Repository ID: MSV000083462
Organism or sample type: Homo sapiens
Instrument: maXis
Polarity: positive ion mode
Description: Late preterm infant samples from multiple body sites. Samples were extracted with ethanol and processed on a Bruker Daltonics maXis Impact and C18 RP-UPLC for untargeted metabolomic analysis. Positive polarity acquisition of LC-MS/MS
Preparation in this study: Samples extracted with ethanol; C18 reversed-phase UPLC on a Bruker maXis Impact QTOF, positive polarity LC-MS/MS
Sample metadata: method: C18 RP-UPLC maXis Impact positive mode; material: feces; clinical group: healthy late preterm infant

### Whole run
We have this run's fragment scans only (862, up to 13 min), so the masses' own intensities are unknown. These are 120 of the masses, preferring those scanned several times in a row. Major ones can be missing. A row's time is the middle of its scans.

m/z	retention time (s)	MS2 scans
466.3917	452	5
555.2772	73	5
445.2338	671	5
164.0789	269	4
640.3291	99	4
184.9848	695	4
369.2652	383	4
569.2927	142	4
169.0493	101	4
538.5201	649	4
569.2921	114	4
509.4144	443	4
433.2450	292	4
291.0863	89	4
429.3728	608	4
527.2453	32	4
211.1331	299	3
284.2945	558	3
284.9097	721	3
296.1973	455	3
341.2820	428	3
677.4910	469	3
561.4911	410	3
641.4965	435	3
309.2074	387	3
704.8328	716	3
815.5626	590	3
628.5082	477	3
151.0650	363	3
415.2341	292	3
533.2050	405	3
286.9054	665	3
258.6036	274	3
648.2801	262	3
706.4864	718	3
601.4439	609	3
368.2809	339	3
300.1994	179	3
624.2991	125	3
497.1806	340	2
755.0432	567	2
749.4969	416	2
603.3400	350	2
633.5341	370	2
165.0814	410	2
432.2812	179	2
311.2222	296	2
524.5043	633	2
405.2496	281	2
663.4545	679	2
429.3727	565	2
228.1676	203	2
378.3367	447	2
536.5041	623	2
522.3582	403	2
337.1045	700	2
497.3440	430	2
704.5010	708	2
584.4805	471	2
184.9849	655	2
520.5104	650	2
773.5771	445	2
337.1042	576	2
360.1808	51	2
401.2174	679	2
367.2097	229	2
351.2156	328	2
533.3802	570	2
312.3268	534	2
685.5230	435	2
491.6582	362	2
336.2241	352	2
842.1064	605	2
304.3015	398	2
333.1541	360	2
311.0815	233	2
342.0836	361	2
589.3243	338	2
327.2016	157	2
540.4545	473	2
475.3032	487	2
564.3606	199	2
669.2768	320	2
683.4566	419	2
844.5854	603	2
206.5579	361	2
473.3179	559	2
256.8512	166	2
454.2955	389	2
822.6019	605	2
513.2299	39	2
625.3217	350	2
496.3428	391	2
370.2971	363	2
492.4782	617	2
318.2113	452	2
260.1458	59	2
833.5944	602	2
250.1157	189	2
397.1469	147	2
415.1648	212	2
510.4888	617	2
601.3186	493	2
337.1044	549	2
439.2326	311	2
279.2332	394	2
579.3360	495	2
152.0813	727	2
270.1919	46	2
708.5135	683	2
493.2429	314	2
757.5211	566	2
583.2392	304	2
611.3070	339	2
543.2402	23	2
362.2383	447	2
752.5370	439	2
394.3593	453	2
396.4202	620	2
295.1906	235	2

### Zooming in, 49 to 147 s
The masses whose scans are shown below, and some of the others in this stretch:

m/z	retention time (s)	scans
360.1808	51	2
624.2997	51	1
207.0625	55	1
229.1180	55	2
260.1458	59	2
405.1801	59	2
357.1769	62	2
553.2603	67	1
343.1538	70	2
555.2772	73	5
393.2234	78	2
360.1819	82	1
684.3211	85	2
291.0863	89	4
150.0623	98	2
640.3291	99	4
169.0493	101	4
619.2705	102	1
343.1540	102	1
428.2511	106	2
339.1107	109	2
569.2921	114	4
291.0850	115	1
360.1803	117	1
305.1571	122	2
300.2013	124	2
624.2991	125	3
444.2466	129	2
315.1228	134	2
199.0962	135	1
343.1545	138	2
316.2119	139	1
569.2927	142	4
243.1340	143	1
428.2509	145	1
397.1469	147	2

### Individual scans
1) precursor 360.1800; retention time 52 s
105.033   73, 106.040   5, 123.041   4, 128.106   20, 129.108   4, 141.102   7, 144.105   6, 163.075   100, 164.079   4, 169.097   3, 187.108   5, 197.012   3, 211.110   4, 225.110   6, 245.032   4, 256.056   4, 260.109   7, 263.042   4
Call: [M+NH4]+ of C20H22O5; best candidate, uncertain: Di(propylene glycol) dibenzoate, CC(COCC(C)OC(=O)c1ccccc1)OC(=O)c1ccccc1. Confidence 0.60. Likely class: Benzene and substituted derivatives.
Assigned peaks: m/z 105.033 C7H5O+ | m/z 163.075 C10H11O2+ | m/z 225.110 C12H17O4+ | m/z 260.109 C18H14NO+
Candidates for C20H22O5 [M+NH4]+, with the chance of each: Di(propylene glycol) dibenzoate, CC(COCC(C)OC(=O)c1ccccc1)OC(=O)c1ccccc1 (60%) | 2-(2-benzoyloxypropoxy)propyl benzoate, CC(COC(=O)c1ccccc1)OCC(C)OC(=O)c1ccccc1 (14%) | 2-(1-benzoyloxypropan-2-yloxy)propyl benzoate, CC(COC(=O)c1ccccc1)OC(C)COC(=O)c1ccccc1 (6%) | 3-(3-benzoyloxypropoxy)propyl benzoate, O=C(OCCCOCCCOC(=O)c1ccccc1)c1ccccc1 (4%) | something else (16%)

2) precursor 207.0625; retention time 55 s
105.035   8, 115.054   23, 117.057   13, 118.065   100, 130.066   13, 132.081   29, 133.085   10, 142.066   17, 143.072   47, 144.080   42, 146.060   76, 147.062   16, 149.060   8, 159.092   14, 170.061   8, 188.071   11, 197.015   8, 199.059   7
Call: Unassigned.

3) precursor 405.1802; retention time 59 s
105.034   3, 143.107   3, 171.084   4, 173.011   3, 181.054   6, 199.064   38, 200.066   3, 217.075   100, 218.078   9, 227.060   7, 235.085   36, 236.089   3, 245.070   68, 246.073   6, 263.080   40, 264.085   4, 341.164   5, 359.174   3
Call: Tentative formulas, best first: C16H29N4O6S+, score 0.10.

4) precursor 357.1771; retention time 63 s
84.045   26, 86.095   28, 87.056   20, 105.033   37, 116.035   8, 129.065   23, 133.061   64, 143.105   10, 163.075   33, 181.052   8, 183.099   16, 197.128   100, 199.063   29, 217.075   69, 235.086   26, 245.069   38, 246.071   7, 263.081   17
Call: C15H25N4O6+; most likely C15H24N4O6 as [M+H]+. No structure assigned. Confidence 0.73.
Assigned peaks: m/z 84.045 C4H6NO+ | m/z 86.095 C5H12N+ | m/z 87.056 C3H7N2O+ | m/z 105.033 C7H5O+ | m/z 116.035 C4H6NO3+ | m/z 129.065 C5H9N2O2+ | m/z 133.061 C4H9N2O3+ | m/z 163.075 C10H11O2+ | m/z 183.099 C5H15N2O5+ | m/z 197.128 C10H17N2O2+

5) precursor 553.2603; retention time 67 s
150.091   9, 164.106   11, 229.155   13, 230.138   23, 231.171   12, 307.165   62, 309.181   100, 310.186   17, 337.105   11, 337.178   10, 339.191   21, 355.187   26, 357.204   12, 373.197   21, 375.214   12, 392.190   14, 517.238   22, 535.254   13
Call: Ion formula probably C23H41N2O13+. Confidence 0.52.
Assigned peaks: m/z 150.091 C9H12NO+ | m/z 164.106 C10H14NO+ | m/z 229.155 C11H21N2O3+ | m/z 230.138 C11H20NO4+ | m/z 231.171 C11H23N2O3+ | m/z 309.181 C16H25N2O4+ | m/z 339.191 C17H27N2O5+ | m/z 355.187 C17H27N2O6+ | m/z 373.197 C17H29N2O7+ | m/z 392.190 C17H30NO9+ | m/z 517.238 C23H37N2O11+ (2 H2O lost) | m/z 535.254 C23H39N2O12+ (H2O lost)

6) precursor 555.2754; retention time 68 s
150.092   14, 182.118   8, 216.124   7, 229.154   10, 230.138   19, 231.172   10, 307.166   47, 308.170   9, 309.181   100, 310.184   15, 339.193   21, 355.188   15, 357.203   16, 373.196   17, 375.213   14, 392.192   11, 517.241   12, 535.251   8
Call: Precursor loses C6H12O6 to 375.213.

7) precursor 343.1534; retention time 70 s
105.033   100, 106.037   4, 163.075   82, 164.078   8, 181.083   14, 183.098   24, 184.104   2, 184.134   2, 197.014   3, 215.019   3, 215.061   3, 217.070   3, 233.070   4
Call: [M+H]+ of C20H22O5; best candidate, uncertain: Di(propylene glycol) dibenzoate, CC(COCC(C)OC(=O)c1ccccc1)OC(=O)c1ccccc1. A better scan would help confirm this. Confidence 0.55.
Assigned peaks: m/z 105.033 C7H5O+ | m/z 163.075 C10H11O2+
Candidates for C20H22O5 [M+H]+, with the chance of each: Di(propylene glycol) dibenzoate, CC(COCC(C)OC(=O)c1ccccc1)OC(=O)c1ccccc1 (55%) | 3-(3-benzoyloxypropoxy)propyl benzoate, O=C(OCCCOCCCOC(=O)c1ccccc1)c1ccccc1 (16%) | 2-(2-benzoyloxypropoxy)propyl benzoate, CC(COC(=O)c1ccccc1)OCC(C)OC(=O)c1ccccc1 (10%) | 3-(2-benzoyloxypropoxy)propyl benzoate, CC(COCCCOC(=O)c1ccccc1)OC(=O)c1ccccc1 (8%) | something else (11%)

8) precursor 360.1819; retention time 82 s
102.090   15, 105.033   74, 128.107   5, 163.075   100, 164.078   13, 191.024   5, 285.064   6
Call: [M+NH4]+ of C20H22O5; best candidate, uncertain: Di(propylene glycol) dibenzoate, CC(COCC(C)OC(=O)c1ccccc1)OC(=O)c1ccccc1. Confidence 0.62. Likely class: Benzene and substituted derivatives.
Assigned peaks: m/z 105.033 C7H5O+ | m/z 163.075 C10H11O2+
Candidates for C20H22O5 [M+NH4]+, with the chance of each: Di(propylene glycol) dibenzoate, CC(COCC(C)OC(=O)c1ccccc1)OC(=O)c1ccccc1 (62%) | 2-(2-benzoyloxypropoxy)propyl benzoate, CC(COC(=O)c1ccccc1)OCC(C)OC(=O)c1ccccc1 (14%) | 2-(1-benzoyloxypropan-2-yloxy)propyl benzoate, CC(COC(=O)c1ccccc1)OC(C)COC(=O)c1ccccc1 (6%) | 3-(3-benzoyloxypropoxy)propyl benzoate, O=C(OCCCOCCCOC(=O)c1ccccc1)c1ccccc1 (4%) | something else (14%)

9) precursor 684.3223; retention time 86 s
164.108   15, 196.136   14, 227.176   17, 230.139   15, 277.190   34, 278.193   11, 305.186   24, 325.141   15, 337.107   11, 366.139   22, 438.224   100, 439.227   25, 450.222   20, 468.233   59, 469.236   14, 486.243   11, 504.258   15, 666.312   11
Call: Precursor loses H2O to 666.312, C6H12O6 to 504.258. Tentative formulas, best first: C28H50N3O16+, score 0.18.

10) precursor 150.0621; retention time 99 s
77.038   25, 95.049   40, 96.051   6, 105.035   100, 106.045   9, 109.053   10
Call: Composition C9H9O2+; not identified further. The selected precursor is its M+1 isotope peak. Confidence 0.92.

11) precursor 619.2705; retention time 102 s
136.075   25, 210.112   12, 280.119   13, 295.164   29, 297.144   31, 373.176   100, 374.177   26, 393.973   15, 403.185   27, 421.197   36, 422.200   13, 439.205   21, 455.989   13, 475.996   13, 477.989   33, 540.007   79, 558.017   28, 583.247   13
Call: Ion formula probably C27H43N2O14+. Confidence 0.74.
Assigned peaks: m/z 136.075 C8H10NO+ | m/z 210.112 C11H16NO3+ | m/z 280.119 C14H18NO5+ | m/z 295.164 C15H23N2O4+ | m/z 297.144 C14H21N2O5+ | m/z 439.205 C21H31N2O8+ | m/z 583.247 C27H39N2O12+ (2 H2O lost)

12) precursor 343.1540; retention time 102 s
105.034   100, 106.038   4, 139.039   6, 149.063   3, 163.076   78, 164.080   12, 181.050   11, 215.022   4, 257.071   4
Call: [M+H]+ of C20H22O5; best candidate, uncertain: Di(propylene glycol) dibenzoate, CC(COCC(C)OC(=O)c1ccccc1)OC(=O)c1ccccc1. Confidence 0.60. Likely class: Benzene and substituted derivatives.
Assigned peaks: m/z 105.034 C7H5O+ | m/z 139.039 C7H7O3+ | m/z 163.076 C10H11O2+ | m/z 181.050 C9H9O4+
Candidates for C20H22O5 [M+H]+, with the chance of each: Di(propylene glycol) dibenzoate, CC(COCC(C)OC(=O)c1ccccc1)OC(=O)c1ccccc1 (60%) | 2-(2-benzoyloxypropoxy)propyl benzoate, CC(COC(=O)c1ccccc1)OCC(C)OC(=O)c1ccccc1 (11%) | 3-(3-benzoyloxypropoxy)propyl benzoate, O=C(OCCCOCCCOC(=O)c1ccccc1)c1ccccc1 (10%) | 2-(1-benzoyloxypropan-2-yloxy)propyl benzoate, CC(COC(=O)c1ccccc1)OC(C)COC(=O)c1ccccc1 (9%) | something else (10%)

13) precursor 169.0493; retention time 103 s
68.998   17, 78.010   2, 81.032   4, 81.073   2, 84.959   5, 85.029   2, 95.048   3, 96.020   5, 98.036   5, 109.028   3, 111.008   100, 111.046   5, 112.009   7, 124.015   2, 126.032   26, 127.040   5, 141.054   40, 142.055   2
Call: [M+H]+ of C8H8O4; best candidate, uncertain: 2,6-Dimethoxyquinone, COC1=CC(=O)C=C(OC)C1=O. Confidence 0.60. Likely class: Organooxygen compounds.
Assigned peaks: m/z 68.998 C3HO2+ | m/z 111.008 C5H3O3+ (C3H6O lost) | m/z 111.046 C6H7O2+ (C2H2O2 lost) | m/z 127.040 C6H7O3+ (C2H2O lost) | m/z 141.054 C7H9O3+ (CO lost)
Candidates for C8H8O4 [M+H]+, with the chance of each: 2,6-Dimethoxyquinone, COC1=CC(=O)C=C(OC)C1=O (60%) | 2,5-Dimethoxy-1,4-benzoquinone, COC1=CC(=O)C(OC)=CC1=O (14%) | 4,5-dimethoxycyclohexa-3,5-diene-1,2-dione, COC1=CC(=O)C(=O)C=C1OC (5%) | 3,5-dimethoxycyclohexa-3,5-diene-1,2-dione, COC1=CC(=O)C(=O)C(OC)=C1 (4%) | something else (17%)

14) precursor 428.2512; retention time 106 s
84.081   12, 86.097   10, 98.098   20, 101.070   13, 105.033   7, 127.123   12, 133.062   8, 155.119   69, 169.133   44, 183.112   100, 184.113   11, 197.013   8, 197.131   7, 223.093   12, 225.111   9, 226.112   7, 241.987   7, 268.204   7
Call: C19H34N5O6+; most likely C19H33N5O6 as [M+H]+. No structure assigned. Confidence 0.88. Likely class: Carboxylic acids and derivatives.
Assigned peaks: m/z 84.081 C5H10N+ | m/z 86.097 C5H12N+ | m/z 98.098 C6H12N+ | m/z 101.070 C4H9N2O+ | m/z 105.033 C7H5O+ | m/z 127.123 C7H15N2+ | m/z 133.062 C4H9N2O3+ | m/z 155.119 C8H15N2O+ | m/z 169.133 C9H17N2O+ | m/z 183.112 C9H15N2O2+ | m/z 197.131 C15H17+ | m/z 223.093 C7H15N2O6+ | m/z 226.112 C5H16N5O5+

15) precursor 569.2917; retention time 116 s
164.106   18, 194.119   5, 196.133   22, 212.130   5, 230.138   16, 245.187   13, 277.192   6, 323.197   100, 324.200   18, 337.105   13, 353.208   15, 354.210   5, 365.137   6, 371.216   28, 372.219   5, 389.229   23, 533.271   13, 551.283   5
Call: Precursor loses 2 H2O to 533.271, C6H12O6 to 389.229, C12H20O10 to 245.187. Tentative formulas, best first: C28H45N2O8S+, score 0.19.

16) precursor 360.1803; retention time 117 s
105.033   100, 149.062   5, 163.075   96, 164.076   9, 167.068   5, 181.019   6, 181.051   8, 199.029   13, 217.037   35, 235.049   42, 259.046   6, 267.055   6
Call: Ion formula probably C20H26NO5+. Confidence 0.76. Likely class: Benzene and substituted derivatives.
Assigned peaks: m/z 105.033 C7H5O+ | m/z 163.075 C10H11O2+ | m/z 181.051 C9H9O4+

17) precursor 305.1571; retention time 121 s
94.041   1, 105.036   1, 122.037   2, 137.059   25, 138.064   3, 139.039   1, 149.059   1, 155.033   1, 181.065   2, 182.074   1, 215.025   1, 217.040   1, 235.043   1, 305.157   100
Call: [M+Na]+ of C12H26O7; best candidate, uncertain: Hexaethylene glycol, OCCOCCOCCOCCOCCOCCO. Another ion of the same compound would help confirm this. Confidence 0.64.
Assigned peaks: m/z 137.059 C8H9O2+ | m/z 305.157 C12H26NaO7+ (precursor)

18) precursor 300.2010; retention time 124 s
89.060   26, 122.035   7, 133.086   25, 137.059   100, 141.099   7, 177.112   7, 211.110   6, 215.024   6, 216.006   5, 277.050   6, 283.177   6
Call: Comes out with scan 17, and together they fit one molecule, C12H26O7, as [M+Na]+ there and [M+NH4]+ here. Best structure, with high confidence: Hexaethylene glycol, OCCOCCOCCOCCOCCOCCO (C12H26O7, [M+NH4]+). Confidence 0.93. Likely class: Organooxygen compounds.
Assigned peaks: m/z 89.060 C4H9O2+ | m/z 133.086 C6H13O3+ | m/z 137.059 C8H9O2+ | m/z 283.177 C12H27O7+ (NH3 lost)
Candidates for C12H26O7 [M+NH4]+, with the chance of each: Hexaethylene glycol, OCCOCCOCCOCCOCCOCCO (93%) | something else (7%)

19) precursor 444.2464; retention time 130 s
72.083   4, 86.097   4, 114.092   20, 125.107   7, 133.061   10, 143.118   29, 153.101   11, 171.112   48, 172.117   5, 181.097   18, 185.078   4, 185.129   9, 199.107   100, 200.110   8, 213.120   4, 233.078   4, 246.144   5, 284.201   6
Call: C19H34N5O7+; most likely C19H33N5O7 as [M+H]+. No structure assigned. Confidence 0.82.
Assigned peaks: m/z 86.097 C5H12N+ | m/z 114.092 C6H12NO+ | m/z 125.107 C7H13N2+ | m/z 133.061 C4H9N2O3+ | m/z 143.118 C7H15N2O+ | m/z 153.101 C8H13N2O+ | m/z 171.112 C8H15N2O2+ | m/z 181.097 C9H13N2O2+ | m/z 185.129 C9H17N2O2+ | m/z 199.107 C9H15N2O3+ | m/z 213.120 C5H17N4O5+ | m/z 233.078 C8H13N2O6+ | m/z 246.144 C10H20N3O4+

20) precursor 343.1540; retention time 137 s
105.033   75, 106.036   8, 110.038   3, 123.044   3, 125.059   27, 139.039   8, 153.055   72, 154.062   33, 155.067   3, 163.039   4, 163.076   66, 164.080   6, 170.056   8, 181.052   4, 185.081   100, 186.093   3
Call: [M+H]+ of C20H22O5; probably Di(propylene glycol) dibenzoate, CC(COCC(C)OC(=O)c1ccccc1)OC(=O)c1ccccc1 or a near isomer. Confidence 0.86. Likely class: Benzene and substituted derivatives.
Assigned peaks: m/z 105.033 C7H5O+ | m/z 125.059 C7H9O2+ | m/z 139.039 C7H7O3+ | m/z 153.055 C8H9O3+ | m/z 163.076 C10H11O2+ | m/z 185.081 C9H13O4+
Candidates for C20H22O5 [M+H]+, with the chance of each: Di(propylene glycol) dibenzoate, CC(COCC(C)OC(=O)c1ccccc1)OC(=O)c1ccccc1 (39%) | 2-(2-benzoyloxypropoxy)propyl benzoate, CC(COC(=O)c1ccccc1)OCC(C)OC(=O)c1ccccc1 (17%) | 3-(3-benzoyloxypropoxy)propyl benzoate, O=C(OCCCOCCCOC(=O)c1ccccc1)c1ccccc1 (9%) | 2-(1-benzoyloxypropan-2-yloxy)propyl benzoate, CC(COC(=O)c1ccccc1)OC(C)COC(=O)c1ccccc1 (4%) | something else (31%)

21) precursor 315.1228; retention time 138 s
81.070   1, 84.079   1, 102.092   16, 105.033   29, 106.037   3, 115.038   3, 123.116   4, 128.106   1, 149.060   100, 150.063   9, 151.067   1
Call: [M+H]+ of C18H18O5; best candidate, uncertain: Diethylene glycol dibenzoate, O=C(OCCOCCOC(=O)c1ccccc1)c1ccccc1. Confidence 0.56.
Assigned peaks: m/z 105.033 C7H5O+ | m/z 149.060 C9H9O2+
Candidates for C18H18O5 [M+H]+, with the chance of each: Diethylene glycol dibenzoate, O=C(OCCOCCOC(=O)c1ccccc1)c1ccccc1 (56%) | something else (44%)

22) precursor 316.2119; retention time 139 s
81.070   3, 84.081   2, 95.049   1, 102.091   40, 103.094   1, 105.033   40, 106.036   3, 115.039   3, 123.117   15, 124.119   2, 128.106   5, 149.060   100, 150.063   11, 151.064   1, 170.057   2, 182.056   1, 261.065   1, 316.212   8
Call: C16H30NO5+; most likely C16H29NO5 as [M+H]+. No structure assigned. A better scan would help confirm this. Confidence 0.83.
Assigned peaks: m/z 102.091 C5H12NO+ | m/z 105.033 C7H5O+ | m/z 123.117 C9H15+ | m/z 128.106 C7H14NO+ | m/z 149.060 C9H9O2+ | m/z 316.212 C16H30NO5+ (precursor)
Candidates for C16H29NO5 [M+H]+, with the chance of each: COC(=O)CCC(=O)OCCN1C(C)(C)CC(O)CC1(C)C (9%) | CC1(C)CC(OC(=O)CCCC(=O)O)CC(C)(C)N1CCO (in silico) (3%) | something else (88%)

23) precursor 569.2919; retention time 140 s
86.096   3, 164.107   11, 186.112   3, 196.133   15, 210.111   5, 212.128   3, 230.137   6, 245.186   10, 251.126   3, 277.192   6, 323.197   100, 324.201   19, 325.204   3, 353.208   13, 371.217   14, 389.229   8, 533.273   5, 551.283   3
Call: Precursor loses C12H20O10 to 245.186. Tentative formulas, best first: C24H45N2O13+, score 0.24.

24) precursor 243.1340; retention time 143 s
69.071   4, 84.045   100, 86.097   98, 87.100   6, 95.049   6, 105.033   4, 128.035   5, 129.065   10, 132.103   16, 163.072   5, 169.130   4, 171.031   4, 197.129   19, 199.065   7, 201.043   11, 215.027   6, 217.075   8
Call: Composition C11H19N2O4+; not identified further. Confidence 0.93. Likely class: Carboxylic acids and derivatives. A better scan would help confirm this.
Assigned peaks: m/z 69.071 C5H9+ | m/z 84.045 C4H6NO+ | m/z 86.097 C5H12N+ | m/z 95.049 C6H7O+ | m/z 105.033 C7H5O+ | m/z 128.035 C5H6NO3+ | m/z 129.065 C5H9N2O2+ | m/z 132.103 C6H14NO2+ | m/z 163.072 C5H11N2O4+ (C6H8 lost) | m/z 197.129 C10H17N2O2+ (CH2O2 lost)

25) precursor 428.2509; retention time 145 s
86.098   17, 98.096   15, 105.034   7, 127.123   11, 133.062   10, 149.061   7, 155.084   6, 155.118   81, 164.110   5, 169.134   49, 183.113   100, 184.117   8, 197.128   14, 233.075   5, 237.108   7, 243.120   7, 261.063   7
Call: C19H34N5O6+; most likely C19H33N5O6 as [M+H]+. No structure assigned. Confidence 0.89. Likely class: Carboxylic acids and derivatives.
Assigned peaks: m/z 86.098 C5H12N+ | m/z 98.096 C6H12N+ | m/z 105.034 C7H5O+ | m/z 127.123 C7H15N2+ | m/z 133.062 C4H9N2O3+ | m/z 149.061 C9H9O2+ | m/z 155.118 C8H15N2O+ | m/z 169.134 C9H17N2O+ | m/z 183.113 C9H15N2O2+ | m/z 197.128 C10H17N2O2+ | m/z 237.108 C8H17N2O6+

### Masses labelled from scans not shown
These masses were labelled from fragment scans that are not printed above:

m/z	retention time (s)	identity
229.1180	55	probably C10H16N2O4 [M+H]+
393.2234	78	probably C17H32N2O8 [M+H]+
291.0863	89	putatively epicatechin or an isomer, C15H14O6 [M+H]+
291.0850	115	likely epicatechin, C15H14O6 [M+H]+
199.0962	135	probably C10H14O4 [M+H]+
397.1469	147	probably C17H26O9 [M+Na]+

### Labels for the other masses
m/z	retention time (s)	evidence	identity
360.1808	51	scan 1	tentatively Di(propylene glycol) dibenzoate, C20H22O5 [M+NH4]+, usually a lab contaminant
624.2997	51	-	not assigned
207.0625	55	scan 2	not assigned
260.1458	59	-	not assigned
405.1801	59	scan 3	not assigned
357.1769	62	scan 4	probably C15H24N4O6 [M+H]+
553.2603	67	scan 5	tentatively C23H41N2O13+
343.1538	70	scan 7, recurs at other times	tentatively Di(propylene glycol) dibenzoate, C20H22O5 [M+H]+, usually a lab contaminant (perhaps background, or a peak's tail)
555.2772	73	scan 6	not assigned
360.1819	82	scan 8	tentatively Di(propylene glycol) dibenzoate, C20H22O5 [M+NH4]+, usually a lab contaminant
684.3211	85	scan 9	not assigned
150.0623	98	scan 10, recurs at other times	perhaps an isotope peak of C9H9O2+ (perhaps background, or a peak's tail)
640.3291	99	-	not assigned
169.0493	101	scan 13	tentatively 2,6-Dimethoxyquinone, C8H8O4 [M+H]+
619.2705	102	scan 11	tentatively C27H43N2O14+
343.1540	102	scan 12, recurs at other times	tentatively Di(propylene glycol) dibenzoate, C20H22O5 [M+H]+, usually a lab contaminant (perhaps background, or a peak's tail)
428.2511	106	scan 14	probably C19H33N5O6 [M+H]+
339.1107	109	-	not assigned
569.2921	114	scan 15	not assigned
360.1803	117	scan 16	tentatively C20H26NO5+
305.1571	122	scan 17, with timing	probably [M+Na]+ of the molecule that gives 300.2013 (Hexaethylene glycol), usually a lab contaminant
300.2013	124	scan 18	Hexaethylene glycol, C12H26O7 [M+NH4]+, usually a lab contaminant
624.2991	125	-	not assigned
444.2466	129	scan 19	probably C19H33N5O7 [M+H]+
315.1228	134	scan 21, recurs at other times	tentatively Diethylene glycol dibenzoate, C18H18O5 [M+H]+, usually a lab contaminant (perhaps background, or a peak's tail)
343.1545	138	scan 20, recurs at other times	likely Di(propylene glycol) dibenzoate or an isomer, C20H22O5 [M+H]+, usually a lab contaminant (perhaps background, or a peak's tail)
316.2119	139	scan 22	probably C16H29NO5 [M+H]+
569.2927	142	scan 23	not assigned
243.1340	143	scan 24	probably C11H19N2O4+
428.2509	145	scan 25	probably C19H33N5O6 [M+H]+

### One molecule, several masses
- At 124 s, 2 masses probably come from one molecule, Hexaethylene glycol (C12H26O7), usually a lab contaminant: 300.2013 [M+NH4]+ and 305.1571 [M+Na]+.